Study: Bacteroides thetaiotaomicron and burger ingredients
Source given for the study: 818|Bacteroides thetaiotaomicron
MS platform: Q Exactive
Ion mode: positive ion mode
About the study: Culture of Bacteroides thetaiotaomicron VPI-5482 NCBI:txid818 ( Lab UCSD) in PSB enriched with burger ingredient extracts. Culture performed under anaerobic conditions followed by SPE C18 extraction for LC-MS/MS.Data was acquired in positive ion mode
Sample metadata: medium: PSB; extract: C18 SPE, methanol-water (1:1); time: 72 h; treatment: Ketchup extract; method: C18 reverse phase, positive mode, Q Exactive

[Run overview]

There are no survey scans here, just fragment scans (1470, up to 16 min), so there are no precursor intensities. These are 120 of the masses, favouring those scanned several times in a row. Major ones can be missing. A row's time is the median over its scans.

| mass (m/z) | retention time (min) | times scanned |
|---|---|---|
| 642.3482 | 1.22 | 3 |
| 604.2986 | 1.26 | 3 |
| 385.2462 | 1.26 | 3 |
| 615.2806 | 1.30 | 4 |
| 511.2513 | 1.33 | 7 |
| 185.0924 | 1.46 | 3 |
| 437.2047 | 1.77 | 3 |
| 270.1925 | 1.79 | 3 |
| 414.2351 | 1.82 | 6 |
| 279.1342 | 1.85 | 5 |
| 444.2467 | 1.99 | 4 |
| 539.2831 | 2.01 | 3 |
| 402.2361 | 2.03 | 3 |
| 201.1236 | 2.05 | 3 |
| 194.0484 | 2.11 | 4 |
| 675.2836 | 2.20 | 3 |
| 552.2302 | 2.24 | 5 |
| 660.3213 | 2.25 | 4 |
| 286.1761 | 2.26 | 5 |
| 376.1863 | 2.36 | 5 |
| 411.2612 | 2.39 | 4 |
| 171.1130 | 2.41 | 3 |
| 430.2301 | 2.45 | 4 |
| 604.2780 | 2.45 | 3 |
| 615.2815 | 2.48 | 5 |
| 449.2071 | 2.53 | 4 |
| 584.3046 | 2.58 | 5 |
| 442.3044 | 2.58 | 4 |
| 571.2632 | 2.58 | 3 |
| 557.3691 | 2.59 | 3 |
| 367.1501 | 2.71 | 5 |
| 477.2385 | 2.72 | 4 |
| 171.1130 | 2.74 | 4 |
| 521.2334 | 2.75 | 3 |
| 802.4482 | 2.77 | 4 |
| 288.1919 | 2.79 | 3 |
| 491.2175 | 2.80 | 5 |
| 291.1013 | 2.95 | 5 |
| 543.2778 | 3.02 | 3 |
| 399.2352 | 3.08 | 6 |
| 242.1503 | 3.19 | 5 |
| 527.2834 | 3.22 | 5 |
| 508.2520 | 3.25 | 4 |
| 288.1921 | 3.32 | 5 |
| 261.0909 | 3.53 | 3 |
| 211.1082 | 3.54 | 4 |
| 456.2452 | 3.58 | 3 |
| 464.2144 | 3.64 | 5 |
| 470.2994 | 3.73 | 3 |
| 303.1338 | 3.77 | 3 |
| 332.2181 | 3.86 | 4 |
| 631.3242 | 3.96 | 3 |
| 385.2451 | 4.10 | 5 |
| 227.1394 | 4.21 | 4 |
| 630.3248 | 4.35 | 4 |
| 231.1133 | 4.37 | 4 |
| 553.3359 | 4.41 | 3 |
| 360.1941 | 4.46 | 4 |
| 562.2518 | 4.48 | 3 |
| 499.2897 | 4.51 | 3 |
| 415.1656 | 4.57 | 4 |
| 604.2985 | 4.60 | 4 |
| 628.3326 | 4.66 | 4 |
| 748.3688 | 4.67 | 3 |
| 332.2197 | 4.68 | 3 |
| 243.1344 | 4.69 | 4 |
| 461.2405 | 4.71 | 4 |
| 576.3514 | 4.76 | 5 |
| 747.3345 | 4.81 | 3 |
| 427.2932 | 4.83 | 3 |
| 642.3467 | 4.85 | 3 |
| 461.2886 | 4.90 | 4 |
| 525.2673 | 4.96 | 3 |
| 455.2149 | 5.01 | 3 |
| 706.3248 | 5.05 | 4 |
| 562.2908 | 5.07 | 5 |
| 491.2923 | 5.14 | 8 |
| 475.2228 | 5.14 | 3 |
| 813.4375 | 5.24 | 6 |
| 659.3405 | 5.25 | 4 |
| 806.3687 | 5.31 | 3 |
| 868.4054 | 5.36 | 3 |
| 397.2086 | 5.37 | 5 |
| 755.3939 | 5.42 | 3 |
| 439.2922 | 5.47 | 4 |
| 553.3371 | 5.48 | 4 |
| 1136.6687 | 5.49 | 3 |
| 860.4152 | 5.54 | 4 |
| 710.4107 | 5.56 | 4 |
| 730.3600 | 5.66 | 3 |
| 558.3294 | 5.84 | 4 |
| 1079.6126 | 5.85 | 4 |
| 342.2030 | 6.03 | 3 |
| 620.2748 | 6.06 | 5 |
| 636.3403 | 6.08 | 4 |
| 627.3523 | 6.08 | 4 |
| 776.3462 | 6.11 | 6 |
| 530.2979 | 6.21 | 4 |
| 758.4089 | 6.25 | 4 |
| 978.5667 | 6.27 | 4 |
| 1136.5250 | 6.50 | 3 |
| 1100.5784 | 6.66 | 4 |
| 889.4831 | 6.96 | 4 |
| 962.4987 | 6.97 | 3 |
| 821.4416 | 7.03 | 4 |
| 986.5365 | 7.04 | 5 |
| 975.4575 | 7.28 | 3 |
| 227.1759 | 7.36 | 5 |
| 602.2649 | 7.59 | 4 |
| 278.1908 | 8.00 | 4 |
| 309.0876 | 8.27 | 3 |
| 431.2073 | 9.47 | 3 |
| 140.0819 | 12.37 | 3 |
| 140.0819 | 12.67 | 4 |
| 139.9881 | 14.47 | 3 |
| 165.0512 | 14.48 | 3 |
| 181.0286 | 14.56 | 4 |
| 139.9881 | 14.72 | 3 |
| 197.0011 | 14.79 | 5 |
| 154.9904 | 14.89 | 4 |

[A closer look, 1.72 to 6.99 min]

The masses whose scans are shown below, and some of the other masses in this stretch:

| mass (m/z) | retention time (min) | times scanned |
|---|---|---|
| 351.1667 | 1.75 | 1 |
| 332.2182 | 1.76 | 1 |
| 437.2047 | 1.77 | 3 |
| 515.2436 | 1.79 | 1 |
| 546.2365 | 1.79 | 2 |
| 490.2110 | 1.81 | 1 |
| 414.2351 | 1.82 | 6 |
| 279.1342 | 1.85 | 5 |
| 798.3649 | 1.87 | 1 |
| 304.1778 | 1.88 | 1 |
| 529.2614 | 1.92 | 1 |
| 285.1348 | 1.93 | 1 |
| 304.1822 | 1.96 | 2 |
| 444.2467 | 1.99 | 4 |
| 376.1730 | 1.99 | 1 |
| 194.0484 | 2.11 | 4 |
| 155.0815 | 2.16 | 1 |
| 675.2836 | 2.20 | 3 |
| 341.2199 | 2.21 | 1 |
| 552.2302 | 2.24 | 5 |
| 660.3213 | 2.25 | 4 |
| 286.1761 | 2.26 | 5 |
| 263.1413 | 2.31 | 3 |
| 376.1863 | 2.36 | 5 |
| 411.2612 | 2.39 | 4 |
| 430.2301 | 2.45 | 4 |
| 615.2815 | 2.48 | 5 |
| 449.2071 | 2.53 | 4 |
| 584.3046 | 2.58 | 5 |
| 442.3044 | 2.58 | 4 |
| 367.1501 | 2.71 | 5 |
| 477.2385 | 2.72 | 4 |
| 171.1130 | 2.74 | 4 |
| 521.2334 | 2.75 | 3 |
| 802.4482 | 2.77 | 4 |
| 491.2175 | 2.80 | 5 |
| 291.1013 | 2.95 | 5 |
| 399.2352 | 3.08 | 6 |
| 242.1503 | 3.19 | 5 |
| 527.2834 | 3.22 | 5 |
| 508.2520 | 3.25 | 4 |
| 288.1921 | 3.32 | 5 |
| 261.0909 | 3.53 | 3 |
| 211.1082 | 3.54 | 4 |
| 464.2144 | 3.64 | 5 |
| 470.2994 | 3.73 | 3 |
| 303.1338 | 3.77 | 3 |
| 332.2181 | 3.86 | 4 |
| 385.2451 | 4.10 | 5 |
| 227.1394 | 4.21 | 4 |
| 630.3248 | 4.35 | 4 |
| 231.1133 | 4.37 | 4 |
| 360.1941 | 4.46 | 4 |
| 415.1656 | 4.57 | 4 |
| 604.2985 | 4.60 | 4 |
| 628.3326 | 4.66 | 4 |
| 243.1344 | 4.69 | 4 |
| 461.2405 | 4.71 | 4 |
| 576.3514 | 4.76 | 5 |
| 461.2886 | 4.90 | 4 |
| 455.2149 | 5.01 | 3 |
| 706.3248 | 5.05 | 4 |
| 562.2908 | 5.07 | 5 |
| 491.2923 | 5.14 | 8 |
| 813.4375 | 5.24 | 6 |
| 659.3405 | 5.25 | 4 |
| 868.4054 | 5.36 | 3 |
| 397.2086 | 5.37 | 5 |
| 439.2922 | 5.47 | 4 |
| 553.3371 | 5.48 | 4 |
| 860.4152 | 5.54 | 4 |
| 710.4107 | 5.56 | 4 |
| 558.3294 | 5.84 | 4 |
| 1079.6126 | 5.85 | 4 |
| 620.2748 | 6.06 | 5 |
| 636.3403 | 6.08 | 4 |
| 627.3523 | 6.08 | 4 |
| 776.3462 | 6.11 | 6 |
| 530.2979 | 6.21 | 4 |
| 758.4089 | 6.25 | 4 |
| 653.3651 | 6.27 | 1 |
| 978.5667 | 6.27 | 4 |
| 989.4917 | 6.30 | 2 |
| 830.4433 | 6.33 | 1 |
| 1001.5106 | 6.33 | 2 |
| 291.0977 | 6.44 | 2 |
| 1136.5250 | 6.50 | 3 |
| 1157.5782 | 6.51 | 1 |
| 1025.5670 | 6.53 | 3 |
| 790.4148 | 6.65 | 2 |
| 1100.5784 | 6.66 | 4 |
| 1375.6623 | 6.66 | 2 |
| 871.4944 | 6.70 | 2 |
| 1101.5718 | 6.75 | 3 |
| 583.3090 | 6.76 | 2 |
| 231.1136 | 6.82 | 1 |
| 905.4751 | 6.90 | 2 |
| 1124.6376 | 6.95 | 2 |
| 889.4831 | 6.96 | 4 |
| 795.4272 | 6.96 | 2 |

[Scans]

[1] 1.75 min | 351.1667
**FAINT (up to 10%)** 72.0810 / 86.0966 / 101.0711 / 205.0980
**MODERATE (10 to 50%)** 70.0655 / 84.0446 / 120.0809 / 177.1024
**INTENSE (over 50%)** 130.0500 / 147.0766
Likely Gly-Phe-Gln, NCC(=O)NC(Cc1ccccc1)C(=O)NC(CCC(N)=O)C(=O)O or a close isomer (C16H22N4O5, [M+H]+). Likely class: Carboxylic acids and derivatives.
Peak formulas, by exact mass:
- 70.0655 C4H8N+
- 84.0446 C4H6NO+
- 86.0966 C5H12N+
- 101.0711 C4H9N2O+
- 120.0809 C8H10N+
- 130.0500 C5H8NO3+
- 147.0766 C5H11N2O3+
- 177.1024 C10H13N2O+ loss of C6H10N2O4
- 205.0980 C11H13N2O2+ loss of C5H10N2O3

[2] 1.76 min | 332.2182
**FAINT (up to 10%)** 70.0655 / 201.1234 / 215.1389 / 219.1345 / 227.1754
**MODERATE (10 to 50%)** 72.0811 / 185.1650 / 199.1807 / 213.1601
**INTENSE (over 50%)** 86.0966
Likely formula C15H29N3O5 ([M+H]+, ion C15H30N3O5+). Likely class: Polypeptides.
Peak formulas, by exact mass:
- 70.0655 C4H8N+
- 72.0811 C4H10N+
- 86.0966 C5H12N+
- 185.1650 C10H21N2O+ loss of C5H9NO4
- 199.1807 C11H23N2O+ loss of C4H7NO4
- 213.1601 C11H21N2O2+ loss of C4H9NO3
- 219.1345 C9H19N2O4+ loss of C6H11NO
- 227.1754 C12H23N2O2+ loss of C3H7NO3
Possible structures for C15H29N3O5 [M+H]+ (probability):
- Ile-Ile-Ser, CCC(C)C(N)C(=O)NC(C(=O)NC(CO)C(=O)O)C(C)CC, p=0.09
- Ile-Leu-Ser, CCC(C)C(N)C(=O)NC(CC(C)C)C(=O)NC(CO)C(=O)O, p=0.08
- Leu-Ile-Ser, CCC(C)C(NC(=O)C(N)CC(C)C)C(=O)NC(CO)C(=O)O, p=0.07
- Leu-Leu-Ser, CC(C)CC(N)C(=O)NC(CC(C)C)C(=O)NC(CO)C(=O)O, p=0.05
- not listed, p=0.71

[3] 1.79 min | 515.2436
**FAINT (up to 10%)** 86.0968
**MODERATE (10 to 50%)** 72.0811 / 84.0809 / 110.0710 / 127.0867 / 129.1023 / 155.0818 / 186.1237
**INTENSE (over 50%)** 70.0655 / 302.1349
Fragments with one fitting formula: 155.0818 C7H11N2O2+, 129.1023 C6H13N2O+, 127.0867 C6H11N2O+, 110.0710 C5H8N3+, 86.0968 C5H12N+, 84.0809 C5H10N+, 72.0811 C4H10N+, 70.0655 C4H8N+. Possible markers: 70.0655 (proline immonium).

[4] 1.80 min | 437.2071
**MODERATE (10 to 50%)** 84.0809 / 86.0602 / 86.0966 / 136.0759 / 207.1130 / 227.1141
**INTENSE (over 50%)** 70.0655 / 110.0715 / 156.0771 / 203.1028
Formula candidates: C17H33N4O7S+ 0.34. Fragments with one fitting formula: 156.0771 C6H10N3O2+, 136.0759 C8H10NO+, 110.0715 C5H8N3+, 86.0966 C5H12N+, 86.0602 C4H8NO+, 84.0809 C5H10N+, 70.0655 C4H8N+. Possible markers: 136.0759 (tyrosine immonium), 110.0715 (histidine immonium), 86.0966 (leucine or isoleucine immonium).

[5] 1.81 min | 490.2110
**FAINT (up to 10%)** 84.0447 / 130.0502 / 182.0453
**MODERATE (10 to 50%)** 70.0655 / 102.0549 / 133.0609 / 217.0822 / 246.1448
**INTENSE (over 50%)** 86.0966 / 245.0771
Reads as magnesium adduct ion (MgC18H34N4O10+).

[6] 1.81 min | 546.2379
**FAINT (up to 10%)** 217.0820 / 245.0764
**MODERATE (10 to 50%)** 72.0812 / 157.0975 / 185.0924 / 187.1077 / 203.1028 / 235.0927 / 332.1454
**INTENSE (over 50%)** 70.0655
Fragments with one fitting formula: 157.0975 C7H13N2O2+, 72.0812 C4H10N+, 70.0655 C4H8N+. Possible markers: 70.0655 (proline immonium).

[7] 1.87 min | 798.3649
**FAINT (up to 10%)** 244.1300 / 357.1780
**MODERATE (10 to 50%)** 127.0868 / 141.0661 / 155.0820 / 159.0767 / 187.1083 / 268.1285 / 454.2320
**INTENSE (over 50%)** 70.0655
Best ion formula, uncertain: C33H52N9O14+.
Peak formulas, by exact mass:
- 70.0655 C4H8N+
- 127.0868 C6H11N2O+
- 141.0661 C6H9N2O2+
- 155.0820 C7H11N2O2+
- 159.0767 C6H11N2O3+
- 187.1083 C8H15N2O3+
- 268.1285 C10H16N6O3+•
- 454.2320 C21H28N9O3+

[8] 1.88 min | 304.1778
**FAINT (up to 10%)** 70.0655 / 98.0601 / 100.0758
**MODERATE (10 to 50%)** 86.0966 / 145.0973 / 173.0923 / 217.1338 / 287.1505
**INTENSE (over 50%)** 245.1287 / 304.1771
Best ion formula, uncertain: C15H22N5O2+.
Peak formulas, by exact mass:
- 70.0655 C4H8N+
- 86.0966 C5H12N+
- 98.0601 C5H8NO+
- 100.0758 C5H10NO+
- 145.0973 C6H13N2O2+ loss of C9H9N3
- 217.1338 C13H17N2O+ loss of C2H5N3O
- 245.1287 C14H17N2O2+ loss of CH5N3
- 287.1505 C15H19N4O2+ loss of NH3
- 304.1771 precursor
Possible structures for C15H21N5O2 [M+H]+ (probability):
- N=C(N)NCCCC1NC(=O)C(Cc2ccccc2)NC1=O, p=0.18
- not listed, p=0.82

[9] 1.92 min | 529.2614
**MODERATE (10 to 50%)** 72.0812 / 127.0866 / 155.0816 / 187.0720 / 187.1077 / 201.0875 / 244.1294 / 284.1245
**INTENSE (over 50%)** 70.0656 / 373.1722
Likely formula C22H36N6O9 ([M+H]+, ion C22H37N6O9+).
Peak formulas, by exact mass:
- 70.0656 C4H8N+
- 72.0812 C4H10N+
- 127.0866 C6H11N2O+
- 155.0816 C7H11N2O2+
- 187.1077 C8H15N2O3+
- 201.0875 C8H13N2O4+
- 244.1294 C10H18N3O4+
- 284.1245 C12H18N3O5+
- 373.1722 C15H25N4O7+ loss of C7H12N2O2

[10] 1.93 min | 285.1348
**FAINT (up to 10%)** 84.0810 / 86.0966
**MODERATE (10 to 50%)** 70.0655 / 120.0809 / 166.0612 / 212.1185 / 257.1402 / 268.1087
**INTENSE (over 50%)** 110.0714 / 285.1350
[M+H]+ of C15H16N4O2; a weak lead is CYCLO(-HIS-PHE), O=C1NC(Cc2cnc[nH]2)C(=O)NC1Cc1ccccc1 or something close to it. Likely class: Carboxylic acids and derivatives.
Peak formulas, by exact mass:
- 70.0655 C4H8N+
- 84.0810 C5H10N+
- 86.0966 C5H12N+ loss of C10H5N3O2
- 110.0714 C5H8N3+ loss of C10H9NO2
- 120.0809 C8H10N+ loss of C7H7N3O2
- 166.0612 C7H8N3O2+ loss of C8H9N
- 212.1185 C13H14N3+ loss of C2H3NO2
- 257.1402 C14H17N4O+ loss of CO
- 268.1087 C15H14N3O2+ loss of NH3
- 285.1350 precursor

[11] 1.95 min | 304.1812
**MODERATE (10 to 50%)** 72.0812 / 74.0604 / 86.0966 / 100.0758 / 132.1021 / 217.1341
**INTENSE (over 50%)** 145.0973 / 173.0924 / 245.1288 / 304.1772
Fragments with one fitting formula: 145.0973 C6H13N2O2+, 100.0758 C5H10NO+, 86.0966 C5H12N+, 74.0604 C3H8NO+, 72.0812 C4H10N+. Possible markers: 86.0966 (leucine or isoleucine immonium).

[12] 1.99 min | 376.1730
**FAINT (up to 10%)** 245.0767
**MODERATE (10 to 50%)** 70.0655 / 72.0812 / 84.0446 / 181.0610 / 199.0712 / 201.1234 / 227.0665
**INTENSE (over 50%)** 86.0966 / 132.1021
Likely formula C15H25N3O8 ([M+H]+, ion C15H26N3O8+). A better scan would help confirm this.
Peak formulas, by exact mass:
- 70.0655 C4H8N+
- 72.0812 C4H10N+
- 84.0446 C4H6NO+
- 86.0966 C5H12N+
- 132.1021 C6H14NO2+
- 181.0610 C8H9N2O3+ loss of C7H17NO5
- 199.0712 C8H11N2O4+ loss of C7H15NO4
- 201.1234 C9H17N2O3+ loss of C6H9NO5
- 227.0665 C9H11N2O5+ loss of C6H15NO3
- 245.0767 C9H13N2O6+ loss of C6H13NO2
Possible structures for C15H25N3O8 [M+H]+ (probability):
- Glu-Asp-Ile, CCC(C)C(NC(=O)C(CC(=O)O)NC(=O)C(N)CCC(=O)O)C(=O)O, p=0.20
- Glu-Asp-Leu, CC(C)CC(NC(=O)C(CC(=O)O)NC(=O)C(N)CCC(=O)O)C(=O)O, p=0.06
- not listed, p=0.74

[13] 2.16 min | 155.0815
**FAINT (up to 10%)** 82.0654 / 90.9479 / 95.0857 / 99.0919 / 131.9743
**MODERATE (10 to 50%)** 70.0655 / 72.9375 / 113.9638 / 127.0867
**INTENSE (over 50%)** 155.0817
Ion formula C7H11N2O2+; adduct and structure open.

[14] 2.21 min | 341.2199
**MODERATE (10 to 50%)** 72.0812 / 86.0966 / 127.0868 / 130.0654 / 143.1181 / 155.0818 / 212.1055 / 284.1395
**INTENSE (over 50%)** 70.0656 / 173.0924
[M+H]+ of C16H28N4O4; a weak lead is prolylprolyllysine, NCCCCC(NC(=O)C1CCCN1C(=O)C1CCCN1)C(=O)O or something close to it. A better scan would help confirm this.
Peak formulas, by exact mass:
- 70.0656 C4H8N+
- 72.0812 C4H10N+
- 86.0966 C5H12N+
- 127.0868 C6H11N2O+
- 130.0654 C9H8N+
- 143.1181 C7H15N2O+ loss of C9H14N2O3
- 155.0818 C7H11N2O2+ loss of C9H18N2O2
- 173.0924 C7H13N2O3+ loss of C9H16N2O
- 212.1055 C11H16O4+•
Possible structures for C16H28N4O4 [M+H]+ (probability):
- prolylprolyllysine, NCCCCC(NC(=O)C1CCCN1C(=O)C1CCCN1)C(=O)O, p=0.34
- not listed, p=0.66

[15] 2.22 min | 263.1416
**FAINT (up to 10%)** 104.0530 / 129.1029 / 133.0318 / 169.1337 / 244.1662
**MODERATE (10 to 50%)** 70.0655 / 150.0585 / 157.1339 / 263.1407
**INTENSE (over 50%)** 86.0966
Likely formula C11H22N2O3S ([M+H]+, ion C11H23N2O3S+). Likely class: Carboxylic acids and derivatives.
Peak formulas, by exact mass:
- 70.0655 C4H8N+ loss of C7H15NO3S
- 86.0966 C5H12N+ loss of C6H11NO3S
- 104.0530 C4H10NS+ loss of C7H13NO3
- 129.1029 C6H13N2O+ loss of C5H10O2S
- 150.0585 C5H12NO2S+ loss of C6H11NO
- 157.1339 C8H17N2O+ loss of C3H6O2S
- 263.1407 precursor
Possible structures for C11H22N2O3S [M+H]+ (probability):
- Leu-met, CSCCC(NC(=O)C(N)CC(C)C)C(=O)O, p=0.17
- H-Ile-Met-OH, CCC(C)C(N)C(=O)NC(CCSC)C(=O)O, p=0.07
- not listed, p=0.76

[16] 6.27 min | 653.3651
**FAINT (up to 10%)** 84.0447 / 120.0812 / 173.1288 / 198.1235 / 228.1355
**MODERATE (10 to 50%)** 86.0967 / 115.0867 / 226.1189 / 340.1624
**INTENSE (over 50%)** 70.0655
Likely formula C29H48N8O9 ([M+H]+, ion C29H49N8O9+).
Peak formulas, by exact mass:
- 70.0655 C4H8N+
- 84.0447 C4H6NO+
- 86.0967 C5H12N+
- 115.0867 C5H11N2O+
- 120.0812 C8H10N+
- 173.1288 C8H17N2O2+
- 198.1235 C9H16N3O2+
- 226.1189 C10H16N3O3+
- 340.1624 C14H22N5O5+

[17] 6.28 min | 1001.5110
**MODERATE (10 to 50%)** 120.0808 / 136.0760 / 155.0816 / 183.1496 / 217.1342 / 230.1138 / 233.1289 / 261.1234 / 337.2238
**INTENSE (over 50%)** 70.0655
[M+H]+ of C50H68N10O12; a weak lead is CCC(C)C(NC(=O)C1CCCN1C(=O)CNC(=O)C1CCCN1C(=O)C(Cc1ccccc1)NC(=O)C1CCCN1C(=O)C(N)Cc1ccc(O)cc1)C(=O)N1CCCC1C(=O)NC(CC(N)=O)C(=O)O or something close to it.
Peak formulas, by exact mass:
- 70.0655 C4H8N+
- 120.0808 C8H10N+
- 136.0760 C8H10NO+
- 155.0816 C7H11N2O2+
- 183.1496 C10H19N2O+
- 217.1342 C13H17N2O+
- 230.1138 C9H16N3O4+
- 233.1289 C13H17N2O2+
- 261.1234 C14H17N2O3+
- 337.2238 C17H29N4O3+
Possible structures for C50H68N10O12 [M+H]+ (probability):
- CCC(C)C(NC(=O)C1CCCN1C(=O)CNC(=O)C1CCCN1C(=O)C(Cc1ccccc1)NC(=O)C1CCCN1C(=O)C(N)Cc1ccc(O)cc1)C(=O)N1CCCC1C(=O)NC(CC(N)=O)C(=O)O, p=0.41
- not listed, p=0.59

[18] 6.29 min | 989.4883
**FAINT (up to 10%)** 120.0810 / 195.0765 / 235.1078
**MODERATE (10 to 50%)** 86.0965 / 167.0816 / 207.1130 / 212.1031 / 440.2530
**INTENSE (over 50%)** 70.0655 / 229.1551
Fragments with one fitting formula: 167.0816 C8H11N2O2+, 120.0810 C8H10N+, 86.0965 C5H12N+, 70.0655 C4H8N+. Possible markers: 70.0655 (proline immonium).

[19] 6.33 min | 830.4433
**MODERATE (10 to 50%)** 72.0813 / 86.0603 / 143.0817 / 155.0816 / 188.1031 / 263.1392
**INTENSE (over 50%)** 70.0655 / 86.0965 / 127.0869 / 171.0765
Likely formula C39H59N9O11 ([M+H]+, ion C39H60N9O11+).
Peak formulas, by exact mass:
- 70.0655 C4H8N+
- 72.0813 C4H10N+
- 86.0603 C4H8NO+
- 86.0965 C5H12N+
- 127.0869 C6H11N2O+
- 143.0817 C6H11N2O2+
- 155.0816 C7H11N2O2+
- 171.0765 C7H11N2O3+
- 188.1031 C7H14N3O3+
- 263.1392 C14H19N2O3+

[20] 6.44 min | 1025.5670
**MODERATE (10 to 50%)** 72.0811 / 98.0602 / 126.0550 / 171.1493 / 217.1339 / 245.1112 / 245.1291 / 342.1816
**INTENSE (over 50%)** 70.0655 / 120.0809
Best ion formula, uncertain: C50H77N10O13+.
Peak formulas, by exact mass:
- 70.0655 C4H8N+
- 72.0811 C4H10N+
- 98.0602 C5H8NO+
- 120.0809 C8H10N+
- 126.0550 C6H8NO2+
- 171.1493 C9H19N2O+
- 217.1339 C13H17N2O+
- 245.1291 C14H17N2O2+
- 342.1816 C19H24N3O3+

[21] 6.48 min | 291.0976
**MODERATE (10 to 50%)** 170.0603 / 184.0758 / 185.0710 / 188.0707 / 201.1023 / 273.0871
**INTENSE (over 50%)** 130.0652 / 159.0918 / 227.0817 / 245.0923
Tentatively Malonyltryptophan, O=C(O)CC(=O)NC(Cc1c[nH]c2ccccc12)C(=O)O (C14H14N2O5, [M+H]+). Likely class: Carboxylic acids and derivatives.
Peak formulas, by exact mass:
- 130.0652 C9H8N+ loss of C5H7NO5
- 159.0918 C10H11N2+ loss of C4H4O5
- 170.0603 C11H8NO+ loss of C3H7NO4
- 184.0758 C12H10NO+ loss of C2H5NO4
- 185.0710 C11H9N2O+ loss of C3H6O4
- 188.0707 C11H10NO2+ loss of C3H5NO3
- 201.1023 C12H13N2O+ loss of C2H2O4
- 227.0817 C13H11N2O2+ loss of CH2O2 + H2O
- 245.0923 C13H13N2O3+ loss of CH2O2
- 273.0871 C14H13N2O4+ loss of H2O
Possible structures for C14H14N2O5 [M+H]+ (probability):
- Malonyltryptophan, O=C(O)CC(=O)NC(Cc1c[nH]c2ccccc12)C(=O)O, p=0.68
- not listed, p=0.32

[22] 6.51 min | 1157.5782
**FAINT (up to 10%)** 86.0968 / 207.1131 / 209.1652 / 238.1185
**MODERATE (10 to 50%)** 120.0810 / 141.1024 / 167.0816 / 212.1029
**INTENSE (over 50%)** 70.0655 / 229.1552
Fragments with one fitting formula: 167.0816 C8H11N2O2+, 141.1024 C7H13N2O+, 120.0810 C8H10N+, 86.0968 C5H12N+, 70.0655 C4H8N+. Possible markers: 120.0810 (phenylalanine immonium), 70.0655 (proline immonium).

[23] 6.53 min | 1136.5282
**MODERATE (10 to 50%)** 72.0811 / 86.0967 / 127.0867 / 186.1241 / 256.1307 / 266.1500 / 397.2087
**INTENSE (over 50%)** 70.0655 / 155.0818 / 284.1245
Fragments with one fitting formula: 155.0818 C7H11N2O2+, 127.0867 C6H11N2O+, 86.0967 C5H12N+, 72.0811 C4H10N+, 70.0655 C4H8N+. Possible markers: 86.0967 (leucine or isoleucine immonium), 70.0655 (proline immonium).

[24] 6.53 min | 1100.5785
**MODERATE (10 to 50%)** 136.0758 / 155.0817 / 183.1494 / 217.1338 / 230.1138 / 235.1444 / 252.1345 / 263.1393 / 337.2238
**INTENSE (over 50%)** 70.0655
[M+H]+ of C55H77N11O13; a weak lead is CCC(C)C(NC(=O)C1CCCN1C(=O)CNC(=O)C1CCCN1C(=O)C(Cc1ccccc1)NC(=O)C1CCCN1C(=O)C(Cc1ccc(O)cc1)NC(=O)C(N)C(C)C)C(=O)N1CCCC1C(=O)NC(CC(N)=O)C(=O)O or something close to it. Likely class: Carboxylic acids and derivatives.
Peak formulas, by exact mass:
- 70.0655 C4H8N+
- 136.0758 C8H10NO+
- 155.0817 C7H11N2O2+
- 183.1494 C10H19N2O+
- 217.1338 C13H17N2O+
- 230.1138 C9H16N3O4+
- 235.1444 C13H19N2O2+
- 252.1345 C12H18N3O3+
- 263.1393 C14H19N2O3+
- 337.2238 C17H29N4O3+

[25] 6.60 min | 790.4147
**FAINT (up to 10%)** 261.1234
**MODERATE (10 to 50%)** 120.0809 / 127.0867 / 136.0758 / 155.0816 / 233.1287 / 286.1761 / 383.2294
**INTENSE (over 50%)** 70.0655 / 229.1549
[M+H]+ of C41H55N7O9; a weak lead is CCC(C)C(NC(=O)C1CCCN1C(=O)CNC(=O)C1CCCN1C(=O)C(Cc1ccccc1)NC(=O)C1CCCN1C(=O)C(N)Cc1ccc(O)cc1)C(=O)O or something close to it.
Peak formulas, by exact mass:
- 70.0655 C4H8N+
- 120.0809 C8H10N+
- 127.0867 C6H11N2O+
- 136.0758 C8H10NO+
- 155.0816 C7H11N2O2+
- 229.1549 C11H21N2O3+
- 233.1287 C13H17N2O2+
- 261.1234 C14H17N2O3+
- 286.1761 C13H24N3O4+

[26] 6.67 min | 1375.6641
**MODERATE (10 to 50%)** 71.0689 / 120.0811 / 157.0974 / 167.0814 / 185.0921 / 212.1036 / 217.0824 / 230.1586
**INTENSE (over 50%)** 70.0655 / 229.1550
Fragments with one fitting formula: 167.0814 C8H11N2O2+, 157.0974 C7H13N2O2+, 120.0811 C8H10N+, 70.0655 C4H8N+. Possible markers: 70.0655 (proline immonium).

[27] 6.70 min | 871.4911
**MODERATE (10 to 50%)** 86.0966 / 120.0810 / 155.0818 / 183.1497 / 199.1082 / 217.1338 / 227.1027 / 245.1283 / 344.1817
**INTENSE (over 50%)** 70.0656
Likely formula C43H66N8O11 ([M+H]+, ion C43H67N8O11+).
Peak formulas, by exact mass:
- 70.0656 C4H8N+
- 86.0966 C5H12N+
- 120.0810 C8H10N+
- 155.0818 C7H11N2O2+
- 183.1497 C10H19N2O+
- 199.1082 C9H15N2O3+
- 217.1338 C13H17N2O+
- 227.1027 C10H15N2O4+
- 245.1283 C14H17N2O2+
- 344.1817 C15H26N3O6+

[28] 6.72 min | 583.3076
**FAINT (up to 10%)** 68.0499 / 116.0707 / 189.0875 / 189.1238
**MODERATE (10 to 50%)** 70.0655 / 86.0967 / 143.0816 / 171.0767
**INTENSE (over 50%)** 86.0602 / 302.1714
Best ion formula, uncertain: C26H43N6O9+.
Peak formulas, by exact mass:
- 68.0499 C4H6N+
- 70.0655 C4H8N+
- 86.0602 C4H8NO+
- 86.0967 C5H12N+
- 116.0707 C5H10NO2+
- 143.0816 C6H11N2O2+
- 171.0767 C7H11N2O3+
- 189.1238 C8H17N2O3+
- 302.1714 C13H24N3O5+

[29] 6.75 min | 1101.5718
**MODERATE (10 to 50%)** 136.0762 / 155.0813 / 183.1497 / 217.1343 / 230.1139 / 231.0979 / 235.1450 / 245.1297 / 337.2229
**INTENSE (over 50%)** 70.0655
Fragments with one fitting formula: 155.0813 C7H11N2O2+, 136.0762 C8H10NO+, 70.0655 C4H8N+. Possible markers: 70.0655 (proline immonium).

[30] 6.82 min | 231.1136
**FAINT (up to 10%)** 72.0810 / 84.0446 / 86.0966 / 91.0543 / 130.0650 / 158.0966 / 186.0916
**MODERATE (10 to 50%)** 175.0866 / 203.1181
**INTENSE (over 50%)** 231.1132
Ion formula C13H15N2O2+; adduct and structure open. Likely class: Carboxylic acids and derivatives. A better scan would help confirm this.
Peak formulas, by exact mass:
- 72.0810 C4H10N+ loss of C9H5NO2
- 84.0446 C4H6NO+ loss of C9H9NO
- 91.0543 C7H7+ loss of C6H8N2O2
- 130.0650 C9H8N+ loss of C4H7NO2
- 158.0966 C11H12N+ loss of C2H3NO2
- 175.0866 C10H11N2O+ loss of C3H4O
- 186.0916 C12H12NO+ loss of CH3NO
- 203.1181 C12H15N2O+ loss of CO
- 231.1132 precursor

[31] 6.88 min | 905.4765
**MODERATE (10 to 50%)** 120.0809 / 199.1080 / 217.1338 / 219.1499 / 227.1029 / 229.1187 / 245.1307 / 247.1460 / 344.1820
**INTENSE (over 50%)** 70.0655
Likely CC(NC(=O)C(NC(=O)C(N)Cc1ccccc1)C(C)C)C(=O)N1CCCC1C(=O)NC(Cc1ccccc1)C(=O)N1CCCC1C(=O)NC(CCC(=O)O)C(=O)NC(C(=O)O)C(C)C or a close isomer (C46H64N8O11, [M+H]+). Likely class: Carboxylic acids and derivatives.
Peak formulas, by exact mass:
- 70.0655 C4H8N+
- 120.0809 C8H10N+
- 199.1080 C9H15N2O3+
- 217.1338 C13H17N2O+
- 219.1499 C13H19N2O+
- 227.1029 C10H15N2O4+
- 229.1187 C10H17N2O4+
- 344.1820 C15H26N3O6+

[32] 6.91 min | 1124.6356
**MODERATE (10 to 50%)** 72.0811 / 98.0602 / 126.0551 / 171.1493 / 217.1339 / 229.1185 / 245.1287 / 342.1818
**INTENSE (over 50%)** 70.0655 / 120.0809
Fragments with one fitting formula: 171.1493 C9H19N2O+, 126.0551 C6H8NO2+, 120.0809 C8H10N+, 98.0602 C5H8NO+, 72.0811 C4H10N+, 70.0655 C4H8N+. Possible markers: 120.0809 (phenylalanine immonium), 70.0655 (proline immonium).

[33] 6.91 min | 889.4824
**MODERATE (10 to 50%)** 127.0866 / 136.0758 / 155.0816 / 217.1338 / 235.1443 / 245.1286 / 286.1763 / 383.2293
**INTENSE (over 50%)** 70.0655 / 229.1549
[M+H]+ of C46H64N8O10; a weak lead is CCC(C)C(NC(=O)C1CCCN1C(=O)CNC(=O)C1CCCN1C(=O)C(Cc1ccccc1)NC(=O)C1CCCN1C(=O)C(Cc1ccc(O)cc1)NC(=O)C(N)C(C)C)C(=O)O or something close to it. Likely class: Carboxylic acids and derivatives.
Peak formulas, by exact mass:
- 70.0655 C4H8N+
- 127.0866 C6H11N2O+
- 136.0758 C8H10NO+
- 155.0816 C7H11N2O2+
- 217.1338 C13H17N2O+
- 229.1549 C11H21N2O3+
- 235.1443 C13H19N2O2+
- 245.1286 C14H17N2O2+
- 286.1763 C13H24N3O4+
Possible structures for C46H64N8O10 [M+H]+ (probability):
- CCC(C)C(NC(=O)C1CCCN1C(=O)CNC(=O)C1CCCN1C(=O)C(Cc1ccccc1)NC(=O)C1CCCN1C(=O)C(Cc1ccc(O)cc1)NC(=O)C(N)C(C)C)C(=O)O, p=0.23
- CCC(C)C(NC(=O)C1CCCN1C(=O)CNC(=O)C1CCCN1C(=O)C(Cc1ccccc1)NC(=O)C1CCCN1C(=O)C(NC(=O)C(N)Cc1ccc(O)cc1)C(C)C)C(=O)O (in silico), p=0.03
- not listed, p=0.74

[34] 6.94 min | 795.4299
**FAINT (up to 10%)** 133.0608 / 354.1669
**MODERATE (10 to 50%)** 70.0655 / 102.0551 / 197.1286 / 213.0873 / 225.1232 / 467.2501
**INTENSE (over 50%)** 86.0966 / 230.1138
Likely formula C36H58N8O12 ([M+H]+, ion C36H59N8O12+).
Peak formulas, by exact mass:
- 70.0655 C4H8N+
- 86.0966 C5H12N+
- 102.0551 C4H8NO2+
- 133.0608 C4H9N2O3+
- 197.1286 C10H17N2O2+
- 213.0873 C9H13N2O4+
- 225.1232 C11H17N2O3+
- 230.1138 C9H16N3O4+

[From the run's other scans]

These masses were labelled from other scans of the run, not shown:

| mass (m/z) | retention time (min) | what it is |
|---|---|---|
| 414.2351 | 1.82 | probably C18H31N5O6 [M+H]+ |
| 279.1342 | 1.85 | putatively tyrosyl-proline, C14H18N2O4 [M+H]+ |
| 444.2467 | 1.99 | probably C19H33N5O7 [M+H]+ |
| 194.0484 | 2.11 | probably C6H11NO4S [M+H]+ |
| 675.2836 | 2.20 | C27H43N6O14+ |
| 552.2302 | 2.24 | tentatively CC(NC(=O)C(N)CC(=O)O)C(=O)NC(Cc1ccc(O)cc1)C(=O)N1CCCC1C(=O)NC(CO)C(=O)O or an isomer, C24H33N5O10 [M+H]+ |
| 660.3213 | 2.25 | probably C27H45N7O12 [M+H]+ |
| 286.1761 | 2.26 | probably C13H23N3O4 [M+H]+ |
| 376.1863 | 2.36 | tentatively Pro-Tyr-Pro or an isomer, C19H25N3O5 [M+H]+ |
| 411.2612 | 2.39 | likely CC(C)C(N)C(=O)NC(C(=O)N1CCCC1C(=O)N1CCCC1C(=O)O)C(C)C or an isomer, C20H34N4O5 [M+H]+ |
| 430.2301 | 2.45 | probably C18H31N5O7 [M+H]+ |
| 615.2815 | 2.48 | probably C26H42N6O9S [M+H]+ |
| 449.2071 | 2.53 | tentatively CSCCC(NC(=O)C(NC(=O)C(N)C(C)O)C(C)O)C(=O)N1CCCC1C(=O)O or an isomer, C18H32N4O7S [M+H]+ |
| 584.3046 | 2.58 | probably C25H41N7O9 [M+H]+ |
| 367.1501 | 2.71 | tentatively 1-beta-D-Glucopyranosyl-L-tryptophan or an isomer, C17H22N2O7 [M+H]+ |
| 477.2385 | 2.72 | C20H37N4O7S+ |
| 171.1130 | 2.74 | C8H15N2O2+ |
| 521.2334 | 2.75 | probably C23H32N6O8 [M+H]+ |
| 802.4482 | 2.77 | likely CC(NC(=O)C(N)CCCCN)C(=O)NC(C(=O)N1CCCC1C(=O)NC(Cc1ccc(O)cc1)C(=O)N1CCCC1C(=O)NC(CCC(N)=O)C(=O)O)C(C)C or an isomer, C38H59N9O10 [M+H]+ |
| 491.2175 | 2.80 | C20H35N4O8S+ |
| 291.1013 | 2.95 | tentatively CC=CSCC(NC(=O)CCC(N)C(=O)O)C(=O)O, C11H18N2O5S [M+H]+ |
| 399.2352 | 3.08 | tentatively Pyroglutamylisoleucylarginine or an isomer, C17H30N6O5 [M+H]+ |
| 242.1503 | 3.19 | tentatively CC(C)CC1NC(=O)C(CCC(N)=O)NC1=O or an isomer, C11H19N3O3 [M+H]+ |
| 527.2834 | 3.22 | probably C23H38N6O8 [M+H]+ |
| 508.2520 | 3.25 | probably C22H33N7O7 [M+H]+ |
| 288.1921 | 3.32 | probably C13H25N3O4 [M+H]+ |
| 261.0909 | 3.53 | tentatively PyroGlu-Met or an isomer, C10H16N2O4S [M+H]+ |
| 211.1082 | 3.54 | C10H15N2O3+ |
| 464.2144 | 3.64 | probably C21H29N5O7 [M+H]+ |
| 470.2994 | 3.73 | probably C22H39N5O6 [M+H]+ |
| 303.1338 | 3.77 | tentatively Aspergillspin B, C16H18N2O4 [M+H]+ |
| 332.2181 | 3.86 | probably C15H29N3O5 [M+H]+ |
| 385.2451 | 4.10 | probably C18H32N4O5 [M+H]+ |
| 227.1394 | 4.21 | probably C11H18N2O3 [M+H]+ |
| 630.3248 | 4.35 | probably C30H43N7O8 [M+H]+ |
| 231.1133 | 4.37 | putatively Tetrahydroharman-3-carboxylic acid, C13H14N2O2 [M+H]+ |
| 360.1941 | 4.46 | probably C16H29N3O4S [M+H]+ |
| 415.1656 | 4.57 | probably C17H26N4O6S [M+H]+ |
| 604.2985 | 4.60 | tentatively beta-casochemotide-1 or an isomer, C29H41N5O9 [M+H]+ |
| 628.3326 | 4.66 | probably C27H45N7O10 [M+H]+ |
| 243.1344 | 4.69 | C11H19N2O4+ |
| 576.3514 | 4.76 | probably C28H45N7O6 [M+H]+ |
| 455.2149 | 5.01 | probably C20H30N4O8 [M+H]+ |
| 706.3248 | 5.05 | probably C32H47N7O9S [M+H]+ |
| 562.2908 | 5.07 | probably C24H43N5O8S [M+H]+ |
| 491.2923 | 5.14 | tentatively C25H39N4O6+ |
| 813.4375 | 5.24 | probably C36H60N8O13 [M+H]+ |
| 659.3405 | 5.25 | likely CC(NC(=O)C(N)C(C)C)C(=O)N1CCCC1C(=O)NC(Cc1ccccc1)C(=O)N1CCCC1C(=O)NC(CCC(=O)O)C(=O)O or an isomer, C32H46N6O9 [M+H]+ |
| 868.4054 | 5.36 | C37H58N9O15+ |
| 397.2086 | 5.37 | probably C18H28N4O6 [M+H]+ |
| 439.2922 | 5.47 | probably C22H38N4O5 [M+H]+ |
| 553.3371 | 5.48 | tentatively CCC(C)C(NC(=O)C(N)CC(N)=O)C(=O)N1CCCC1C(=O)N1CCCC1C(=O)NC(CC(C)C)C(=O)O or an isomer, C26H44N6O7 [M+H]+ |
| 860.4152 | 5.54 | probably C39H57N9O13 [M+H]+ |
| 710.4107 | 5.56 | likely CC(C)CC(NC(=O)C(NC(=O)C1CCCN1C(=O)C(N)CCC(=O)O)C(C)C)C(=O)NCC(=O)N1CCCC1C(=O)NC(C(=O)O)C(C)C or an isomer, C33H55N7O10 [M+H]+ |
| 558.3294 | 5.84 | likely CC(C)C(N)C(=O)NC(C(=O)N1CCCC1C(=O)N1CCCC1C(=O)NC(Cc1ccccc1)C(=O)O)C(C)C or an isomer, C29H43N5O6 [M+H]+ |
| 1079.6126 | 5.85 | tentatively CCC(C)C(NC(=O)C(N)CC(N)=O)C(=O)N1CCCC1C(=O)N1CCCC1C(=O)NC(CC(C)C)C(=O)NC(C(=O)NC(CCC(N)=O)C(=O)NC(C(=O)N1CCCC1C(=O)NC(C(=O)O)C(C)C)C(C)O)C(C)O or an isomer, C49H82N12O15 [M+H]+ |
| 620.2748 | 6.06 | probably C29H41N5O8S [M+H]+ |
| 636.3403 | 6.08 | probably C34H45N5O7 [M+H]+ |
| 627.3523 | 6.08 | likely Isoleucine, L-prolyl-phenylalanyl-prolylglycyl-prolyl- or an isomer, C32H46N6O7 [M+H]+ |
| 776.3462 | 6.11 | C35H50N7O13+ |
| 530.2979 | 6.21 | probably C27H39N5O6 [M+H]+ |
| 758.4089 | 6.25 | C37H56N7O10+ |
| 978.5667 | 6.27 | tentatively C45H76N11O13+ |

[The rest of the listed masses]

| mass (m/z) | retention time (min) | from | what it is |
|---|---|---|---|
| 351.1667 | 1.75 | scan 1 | likely Gly-Phe-Gln or an isomer, C16H22N4O5 [M+H]+ |
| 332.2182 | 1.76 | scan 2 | probably C15H29N3O5 [M+H]+ |
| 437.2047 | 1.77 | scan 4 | not assigned |
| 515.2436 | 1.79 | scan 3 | not assigned |
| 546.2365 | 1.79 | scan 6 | not assigned |
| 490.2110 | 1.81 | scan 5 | probably a magnesium adduct ion |
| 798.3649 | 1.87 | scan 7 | tentatively C33H52N9O14+ |
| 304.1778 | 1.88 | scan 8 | tentatively C15H22N5O2+ |
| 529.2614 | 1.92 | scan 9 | probably C22H36N6O9 [M+H]+ |
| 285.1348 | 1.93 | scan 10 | tentatively CYCLO(-HIS-PHE) or an isomer, C15H16N4O2 [M+H]+ |
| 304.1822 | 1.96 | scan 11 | not assigned |
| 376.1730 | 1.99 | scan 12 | probably C15H25N3O8 [M+H]+ |
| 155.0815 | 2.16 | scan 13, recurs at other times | probably C7H11N2O2+ (perhaps background, or a peak's tail) |
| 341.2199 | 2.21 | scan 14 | tentatively prolylprolyllysine or an isomer, C16H28N4O4 [M+H]+ |
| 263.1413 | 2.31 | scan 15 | probably C11H22N2O3S [M+H]+ |
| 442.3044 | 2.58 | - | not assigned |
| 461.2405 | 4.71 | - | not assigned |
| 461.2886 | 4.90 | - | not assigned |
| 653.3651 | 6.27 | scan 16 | probably C29H48N8O9 [M+H]+ |
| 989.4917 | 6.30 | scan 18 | not assigned |
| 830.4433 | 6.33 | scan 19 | probably C39H59N9O11 [M+H]+ |
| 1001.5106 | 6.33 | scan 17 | tentatively CCC(C)C(NC(=O)C1CCCN1C(=O)CNC(=O)C1CCCN1C(=O)C(Cc1ccccc1)NC(=O)C1CCCN1C(=O)C(N)Cc1ccc(O)cc1)C(=O)N1CCCC1C(=O)NC(CC(N)=O)C(=O)O or an isomer, C50H68N10O12 [M+H]+ |
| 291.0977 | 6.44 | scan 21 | tentatively Malonyltryptophan, C14H14N2O5 [M+H]+ |
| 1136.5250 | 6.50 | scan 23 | not assigned |
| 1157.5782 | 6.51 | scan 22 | not assigned |
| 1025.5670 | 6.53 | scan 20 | tentatively C50H77N10O13+ |
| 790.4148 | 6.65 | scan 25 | tentatively CCC(C)C(NC(=O)C1CCCN1C(=O)CNC(=O)C1CCCN1C(=O)C(Cc1ccccc1)NC(=O)C1CCCN1C(=O)C(N)Cc1ccc(O)cc1)C(=O)O or an isomer, C41H55N7O9 [M+H]+ |
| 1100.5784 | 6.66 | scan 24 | tentatively CCC(C)C(NC(=O)C1CCCN1C(=O)CNC(=O)C1CCCN1C(=O)C(Cc1ccccc1)NC(=O)C1CCCN1C(=O)C(Cc1ccc(O)cc1)NC(=O)C(N)C(C)C)C(=O)N1CCCC1C(=O)NC(CC(N)=O)C(=O)O or an isomer, C55H77N11O13 [M+H]+ |
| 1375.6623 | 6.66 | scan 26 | not assigned |
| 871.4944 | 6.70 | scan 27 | probably C43H66N8O11 [M+H]+ |
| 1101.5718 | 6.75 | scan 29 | not assigned |
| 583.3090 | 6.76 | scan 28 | tentatively C26H43N6O9+ |
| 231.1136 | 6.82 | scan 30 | probably C13H15N2O2+ |
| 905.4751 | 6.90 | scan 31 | likely CC(NC(=O)C(NC(=O)C(N)Cc1ccccc1)C(C)C)C(=O)N1CCCC1C(=O)NC(Cc1ccccc1)C(=O)N1CCCC1C(=O)NC(CCC(=O)O)C(=O)NC(C(=O)O)C(C)C or an isomer, C46H64N8O11 [M+H]+ |
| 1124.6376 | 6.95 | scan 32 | not assigned |
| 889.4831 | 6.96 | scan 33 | tentatively CCC(C)C(NC(=O)C1CCCN1C(=O)CNC(=O)C1CCCN1C(=O)C(Cc1ccccc1)NC(=O)C1CCCN1C(=O)C(Cc1ccc(O)cc1)NC(=O)C(N)C(C)C)C(=O)O or an isomer, C46H64N8O10 [M+H]+ |
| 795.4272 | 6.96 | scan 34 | probably C36H58N8O12 [M+H]+ |